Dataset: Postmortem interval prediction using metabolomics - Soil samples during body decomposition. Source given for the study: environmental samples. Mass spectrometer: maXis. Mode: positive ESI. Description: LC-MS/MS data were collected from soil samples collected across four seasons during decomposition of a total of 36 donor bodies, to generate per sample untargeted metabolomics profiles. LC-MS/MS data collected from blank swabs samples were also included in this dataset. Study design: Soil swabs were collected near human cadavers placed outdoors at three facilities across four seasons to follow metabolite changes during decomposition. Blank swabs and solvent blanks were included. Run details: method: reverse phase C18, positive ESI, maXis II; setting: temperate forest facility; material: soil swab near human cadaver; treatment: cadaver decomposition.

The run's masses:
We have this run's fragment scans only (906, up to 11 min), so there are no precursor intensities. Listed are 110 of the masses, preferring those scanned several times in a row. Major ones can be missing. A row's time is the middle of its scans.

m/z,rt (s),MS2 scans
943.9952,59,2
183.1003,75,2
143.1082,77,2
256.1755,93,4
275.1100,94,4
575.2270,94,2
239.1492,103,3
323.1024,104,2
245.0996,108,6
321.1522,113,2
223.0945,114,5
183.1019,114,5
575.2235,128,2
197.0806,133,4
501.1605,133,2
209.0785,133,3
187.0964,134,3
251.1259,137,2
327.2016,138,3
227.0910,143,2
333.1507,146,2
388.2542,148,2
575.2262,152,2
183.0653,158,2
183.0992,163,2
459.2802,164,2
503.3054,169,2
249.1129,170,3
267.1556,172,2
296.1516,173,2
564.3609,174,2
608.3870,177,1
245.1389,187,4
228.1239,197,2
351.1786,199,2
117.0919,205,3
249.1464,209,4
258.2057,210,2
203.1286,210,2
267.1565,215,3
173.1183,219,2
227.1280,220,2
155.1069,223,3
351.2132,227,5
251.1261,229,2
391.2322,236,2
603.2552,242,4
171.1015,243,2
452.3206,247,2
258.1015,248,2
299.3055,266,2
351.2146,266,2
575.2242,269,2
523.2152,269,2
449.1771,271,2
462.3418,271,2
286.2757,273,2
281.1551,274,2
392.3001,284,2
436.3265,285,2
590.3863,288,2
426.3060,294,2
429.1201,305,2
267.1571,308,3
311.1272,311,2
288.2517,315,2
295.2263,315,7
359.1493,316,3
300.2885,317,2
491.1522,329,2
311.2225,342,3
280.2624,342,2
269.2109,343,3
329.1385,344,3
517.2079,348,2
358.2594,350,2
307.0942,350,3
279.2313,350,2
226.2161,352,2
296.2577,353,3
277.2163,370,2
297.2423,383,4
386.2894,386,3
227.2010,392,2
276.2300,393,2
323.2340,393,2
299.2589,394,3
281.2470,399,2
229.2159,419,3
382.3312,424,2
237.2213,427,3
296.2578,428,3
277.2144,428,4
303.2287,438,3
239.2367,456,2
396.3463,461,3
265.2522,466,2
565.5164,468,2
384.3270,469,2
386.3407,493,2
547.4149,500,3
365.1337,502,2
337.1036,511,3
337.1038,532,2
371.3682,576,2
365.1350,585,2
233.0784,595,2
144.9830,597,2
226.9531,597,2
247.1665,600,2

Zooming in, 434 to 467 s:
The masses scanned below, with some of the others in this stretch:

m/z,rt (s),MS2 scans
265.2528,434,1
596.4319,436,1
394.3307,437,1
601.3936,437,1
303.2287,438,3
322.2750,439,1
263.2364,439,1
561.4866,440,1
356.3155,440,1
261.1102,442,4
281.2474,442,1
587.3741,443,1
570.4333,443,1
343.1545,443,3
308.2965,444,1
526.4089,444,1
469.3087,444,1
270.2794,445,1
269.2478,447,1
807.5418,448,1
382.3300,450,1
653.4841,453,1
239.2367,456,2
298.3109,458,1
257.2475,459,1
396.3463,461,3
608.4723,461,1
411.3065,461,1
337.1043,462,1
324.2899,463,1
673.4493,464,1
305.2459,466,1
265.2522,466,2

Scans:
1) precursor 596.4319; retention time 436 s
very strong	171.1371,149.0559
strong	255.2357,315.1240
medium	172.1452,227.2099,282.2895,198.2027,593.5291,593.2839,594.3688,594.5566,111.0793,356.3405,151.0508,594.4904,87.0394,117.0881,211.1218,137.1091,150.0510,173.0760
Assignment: Best ion formula, uncertain: C30H62NO10+. This scan alone may not settle the call.

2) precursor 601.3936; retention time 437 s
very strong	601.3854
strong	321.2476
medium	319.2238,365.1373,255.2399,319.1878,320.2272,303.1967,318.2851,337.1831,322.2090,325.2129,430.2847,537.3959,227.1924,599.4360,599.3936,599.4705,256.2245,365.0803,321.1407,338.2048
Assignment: Best ion formula, uncertain: C30H58NaO10+. Another ion of the same compound would help confirm this.

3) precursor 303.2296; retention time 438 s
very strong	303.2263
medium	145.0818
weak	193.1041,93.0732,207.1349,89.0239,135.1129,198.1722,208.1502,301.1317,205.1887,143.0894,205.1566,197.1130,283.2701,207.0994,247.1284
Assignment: Ion formula C18H32NaO2+; adduct and structure open. Another ion of the same compound would help confirm this.

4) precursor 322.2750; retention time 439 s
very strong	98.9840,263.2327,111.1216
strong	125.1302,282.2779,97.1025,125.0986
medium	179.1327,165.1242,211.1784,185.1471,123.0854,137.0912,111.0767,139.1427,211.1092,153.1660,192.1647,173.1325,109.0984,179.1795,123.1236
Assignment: Fragments with one fitting formula: 97.1025 C7H13+.

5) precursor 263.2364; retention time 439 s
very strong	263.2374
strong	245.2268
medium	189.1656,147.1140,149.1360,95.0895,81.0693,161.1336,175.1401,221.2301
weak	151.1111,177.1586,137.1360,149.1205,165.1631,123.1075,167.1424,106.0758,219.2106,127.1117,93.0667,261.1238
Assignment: Ion formula C18H31O+; adduct and structure open. (p = 0.99).
Assigned peaks: 81.0693 C6H9+ | 127.1117 C8H15O+ | 151.1111 C10H15O+ | 161.1336 C12H17+ | 165.1631 C12H21+ (C6H10O lost) | 167.1424 C11H19O+ (C7H12 lost) | 189.1656 C14H21+ (C4H10O lost) | 219.2106 C16H27+ (C2H4O lost) | 245.2268 C18H29+ (H2O lost) | 263.2374 C18H31O+ (precursor)

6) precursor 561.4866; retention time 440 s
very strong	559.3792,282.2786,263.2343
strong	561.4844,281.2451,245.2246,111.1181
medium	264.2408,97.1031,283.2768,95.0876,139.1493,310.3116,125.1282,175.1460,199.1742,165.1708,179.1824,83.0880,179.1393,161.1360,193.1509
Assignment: Best ion formula, uncertain: C36H65O4+.

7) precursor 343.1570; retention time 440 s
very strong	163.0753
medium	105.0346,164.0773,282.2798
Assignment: Likely Di(propylene glycol) dibenzoate, CC(COCC(C)OC(=O)c1ccccc1)OC(=O)c1ccccc1 or a close isomer (C20H22O5, [M+H]+). (p = 0.76). Likely class: Benzene and substituted derivatives. This scan alone may not settle the call.
Structure candidates for C20H22O5 [M+H]+, most likely first: 0.35 Di(propylene glycol) dibenzoate, CC(COCC(C)OC(=O)c1ccccc1)OC(=O)c1ccccc1 | 0.08 2-(2-benzoyloxypropoxy)propyl benzoate, CC(COC(=O)c1ccccc1)OCC(C)OC(=O)c1ccccc1 | 0.07 3-(3-benzoyloxypropoxy)propyl benzoate, O=C(OCCCOCCCOC(=O)c1ccccc1)c1ccccc1 | 0.06 2-(1-benzoyloxypropan-2-yloxy)propyl benzoate, CC(COC(=O)c1ccccc1)OC(C)COC(=O)c1ccccc1 | 0.44 something else
Assigned peaks: 105.0346 C7H5O+ | 163.0753 C10H11O2+

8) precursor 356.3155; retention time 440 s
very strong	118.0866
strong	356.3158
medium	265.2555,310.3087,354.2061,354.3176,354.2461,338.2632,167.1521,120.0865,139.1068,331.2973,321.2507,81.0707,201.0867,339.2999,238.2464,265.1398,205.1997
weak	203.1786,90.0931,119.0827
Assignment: Tentatively N-Palmitoyl valine, CCCCCCCCCCCCCCCC(=O)NC(C(=O)O)C(C)C or a related isomer (C21H41NO3, [M+H]+). (p = 0.58). Likely class: Carboxylic acids and derivatives.
Assigned peaks: 81.0707 C6H9+ | 90.0931 C4H12NO+ | 118.0866 C5H12NO2+ | 265.2555 C18H33O+ (C3H9NO2 lost) | 310.3087 C20H40NO+ (CH2O2 lost) | 356.3158 C21H42NO3+ (precursor)

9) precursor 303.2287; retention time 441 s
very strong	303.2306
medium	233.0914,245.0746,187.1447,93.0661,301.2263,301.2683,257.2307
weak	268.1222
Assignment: Ion formula C18H32NaO2+; adduct and structure open. Another ion of the same compound would help confirm this.

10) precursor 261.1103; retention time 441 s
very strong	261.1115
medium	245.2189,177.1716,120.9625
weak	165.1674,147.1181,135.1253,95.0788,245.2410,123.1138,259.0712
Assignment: Best ion formula, uncertain: C13H18NaO4+. Another ion of the same compound would help confirm this.

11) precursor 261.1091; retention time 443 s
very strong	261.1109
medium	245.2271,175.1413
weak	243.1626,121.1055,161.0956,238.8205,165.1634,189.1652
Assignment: Ion formula C13H18NaO4+; adduct and structure open. Another ion of the same compound would help confirm this.

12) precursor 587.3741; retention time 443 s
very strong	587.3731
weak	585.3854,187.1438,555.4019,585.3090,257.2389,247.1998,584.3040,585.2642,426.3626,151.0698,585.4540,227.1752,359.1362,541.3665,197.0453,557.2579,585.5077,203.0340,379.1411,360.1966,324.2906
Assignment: Neutral losses: CH2O2 to 541.3665.

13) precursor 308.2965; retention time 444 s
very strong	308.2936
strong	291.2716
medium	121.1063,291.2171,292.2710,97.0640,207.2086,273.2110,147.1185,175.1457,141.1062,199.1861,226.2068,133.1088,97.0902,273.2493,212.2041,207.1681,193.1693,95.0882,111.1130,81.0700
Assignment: Neutral losses: NH3 to 291.2716.

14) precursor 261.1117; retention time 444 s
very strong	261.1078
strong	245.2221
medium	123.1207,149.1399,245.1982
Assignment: Ion formula C13H18NaO4+; adduct and structure open. Another ion of the same compound would help confirm this.

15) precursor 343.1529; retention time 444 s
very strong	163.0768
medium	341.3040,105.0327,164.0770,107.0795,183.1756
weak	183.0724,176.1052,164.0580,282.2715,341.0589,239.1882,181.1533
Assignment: Likely Di(propylene glycol) dibenzoate, CC(COCC(C)OC(=O)c1ccccc1)OC(=O)c1ccccc1 or a close isomer (C20H22O5, [M+H]+). (p = 0.79). Likely class: Benzene and substituted derivatives. This scan alone may not settle the call.
Structure candidates for C20H22O5 [M+H]+, most likely first: 0.39 Di(propylene glycol) dibenzoate, CC(COCC(C)OC(=O)c1ccccc1)OC(=O)c1ccccc1 | 0.09 2-(2-benzoyloxypropoxy)propyl benzoate, CC(COC(=O)c1ccccc1)OCC(C)OC(=O)c1ccccc1 | 0.08 3-(3-benzoyloxypropoxy)propyl benzoate, O=C(OCCCOCCCOC(=O)c1ccccc1)c1ccccc1 | 0.07 2-(1-benzoyloxypropan-2-yloxy)propyl benzoate, CC(COC(=O)c1ccccc1)OC(C)COC(=O)c1ccccc1 | 0.37 something else
Assigned peaks: 105.0327 C7H5O+ | 163.0768 C10H11O2+

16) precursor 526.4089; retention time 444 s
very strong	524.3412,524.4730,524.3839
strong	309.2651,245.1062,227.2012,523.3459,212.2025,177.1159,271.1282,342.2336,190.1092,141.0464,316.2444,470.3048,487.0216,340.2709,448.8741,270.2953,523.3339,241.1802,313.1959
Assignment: Best ion formula, uncertain: C30H56NO6+. This scan alone may not settle the call.

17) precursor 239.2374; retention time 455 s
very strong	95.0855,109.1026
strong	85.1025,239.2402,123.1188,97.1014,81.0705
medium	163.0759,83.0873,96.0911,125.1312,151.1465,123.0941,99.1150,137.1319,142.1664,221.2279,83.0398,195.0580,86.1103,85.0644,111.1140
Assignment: Ion formula C16H31O+; adduct and structure open. (p = 1.00).
Assigned peaks: 81.0705 C6H9+ | 83.0873 C6H11+ | 85.0644 C5H9O+ | 85.1025 C6H13+ | 95.0855 C7H11+ | 97.1014 C7H13+ | 99.1150 C7H15+ | 109.1026 C8H13+ | 125.1312 C9H17+ | 137.1319 C10H17+ | 151.1465 C11H19+ (C5H12O lost) | 221.2279 C16H29+ (H2O lost)

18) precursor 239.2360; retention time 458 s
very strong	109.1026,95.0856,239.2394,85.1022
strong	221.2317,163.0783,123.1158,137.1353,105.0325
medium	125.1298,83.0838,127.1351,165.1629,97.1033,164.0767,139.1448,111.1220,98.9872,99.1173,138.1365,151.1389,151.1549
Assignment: Ion formula C16H31O+; adduct and structure open. This scan alone may not settle the call.

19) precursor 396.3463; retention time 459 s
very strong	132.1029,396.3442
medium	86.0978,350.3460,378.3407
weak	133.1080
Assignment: Likely formula C24H45NO3 ([M+H]+, ion C24H46NO3+). (p = 0.95). Likely class: Carboxylic acids and derivatives.
Assigned peaks: 86.0978 C5H12N+ | 132.1029 C6H14NO2+ | 378.3407 C24H44NO2+ (H2O lost) | 396.3442 C24H46NO3+ (precursor)

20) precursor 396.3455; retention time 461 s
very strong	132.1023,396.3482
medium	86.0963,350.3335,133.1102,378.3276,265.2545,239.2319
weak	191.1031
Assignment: Likely formula C24H45NO3 ([M+H]+, ion C24H46NO3+). This scan alone may not settle the call. (p = 0.91).
Assigned peaks: 86.0963 C5H12N+ | 132.1023 C6H14NO2+ | 265.2545 C18H33O+ | 396.3482 C24H46NO3+ (precursor)

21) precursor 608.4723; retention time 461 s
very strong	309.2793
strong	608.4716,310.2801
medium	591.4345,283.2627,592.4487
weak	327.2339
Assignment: Best ion formula, uncertain: C32H66NO9+. Another ion of the same compound would help confirm this. (p = 0.52).
Assigned peaks: 283.2627 C18H35O2+ | 309.2793 C20H37O2+ | 327.2339 C22H31O2+ | 592.4487 C31H62NO9+ (CH4 lost) | 608.4716 C32H66NO9+ (precursor)

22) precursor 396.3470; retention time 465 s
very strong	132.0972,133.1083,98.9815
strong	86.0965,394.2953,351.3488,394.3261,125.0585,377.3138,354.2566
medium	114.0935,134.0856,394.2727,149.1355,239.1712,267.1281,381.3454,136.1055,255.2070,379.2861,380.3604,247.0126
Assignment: Fragments with one fitting formula: 86.0965 C5H12N+.

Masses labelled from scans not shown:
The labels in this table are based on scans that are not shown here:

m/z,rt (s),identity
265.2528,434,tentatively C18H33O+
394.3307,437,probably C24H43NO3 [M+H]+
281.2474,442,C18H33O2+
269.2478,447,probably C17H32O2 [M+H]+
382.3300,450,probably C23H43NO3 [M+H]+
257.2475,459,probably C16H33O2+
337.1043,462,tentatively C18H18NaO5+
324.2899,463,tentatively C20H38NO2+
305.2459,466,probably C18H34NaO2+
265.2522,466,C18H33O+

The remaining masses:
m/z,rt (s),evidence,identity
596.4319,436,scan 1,tentatively C30H62NO10+
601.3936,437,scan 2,tentatively C30H58NaO10+
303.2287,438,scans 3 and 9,probably C18H32NaO2+
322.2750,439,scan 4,unlabelled
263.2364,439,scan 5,C18H31O+
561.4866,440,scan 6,tentatively C36H65O4+
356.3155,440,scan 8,"tentatively N-Palmitoyl valine or an isomer, C21H41NO3 [M+H]+"
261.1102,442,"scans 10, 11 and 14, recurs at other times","tentatively C13H18NaO4+ (perhaps background, or a peak's tail)"
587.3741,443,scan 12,unlabelled
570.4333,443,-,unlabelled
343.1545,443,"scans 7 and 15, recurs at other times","likely Di(propylene glycol) dibenzoate or an isomer, C20H22O5 [M+H]+, usually a lab contaminant (perhaps background, or a peak's tail)"
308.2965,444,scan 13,unlabelled
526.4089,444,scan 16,tentatively C30H56NO6+
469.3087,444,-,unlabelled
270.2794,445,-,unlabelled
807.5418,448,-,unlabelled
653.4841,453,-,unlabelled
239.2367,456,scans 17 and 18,C16H31O+
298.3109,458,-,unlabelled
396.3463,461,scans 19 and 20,probably C24H45NO3 [M+H]+
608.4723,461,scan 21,tentatively C32H66NO9+
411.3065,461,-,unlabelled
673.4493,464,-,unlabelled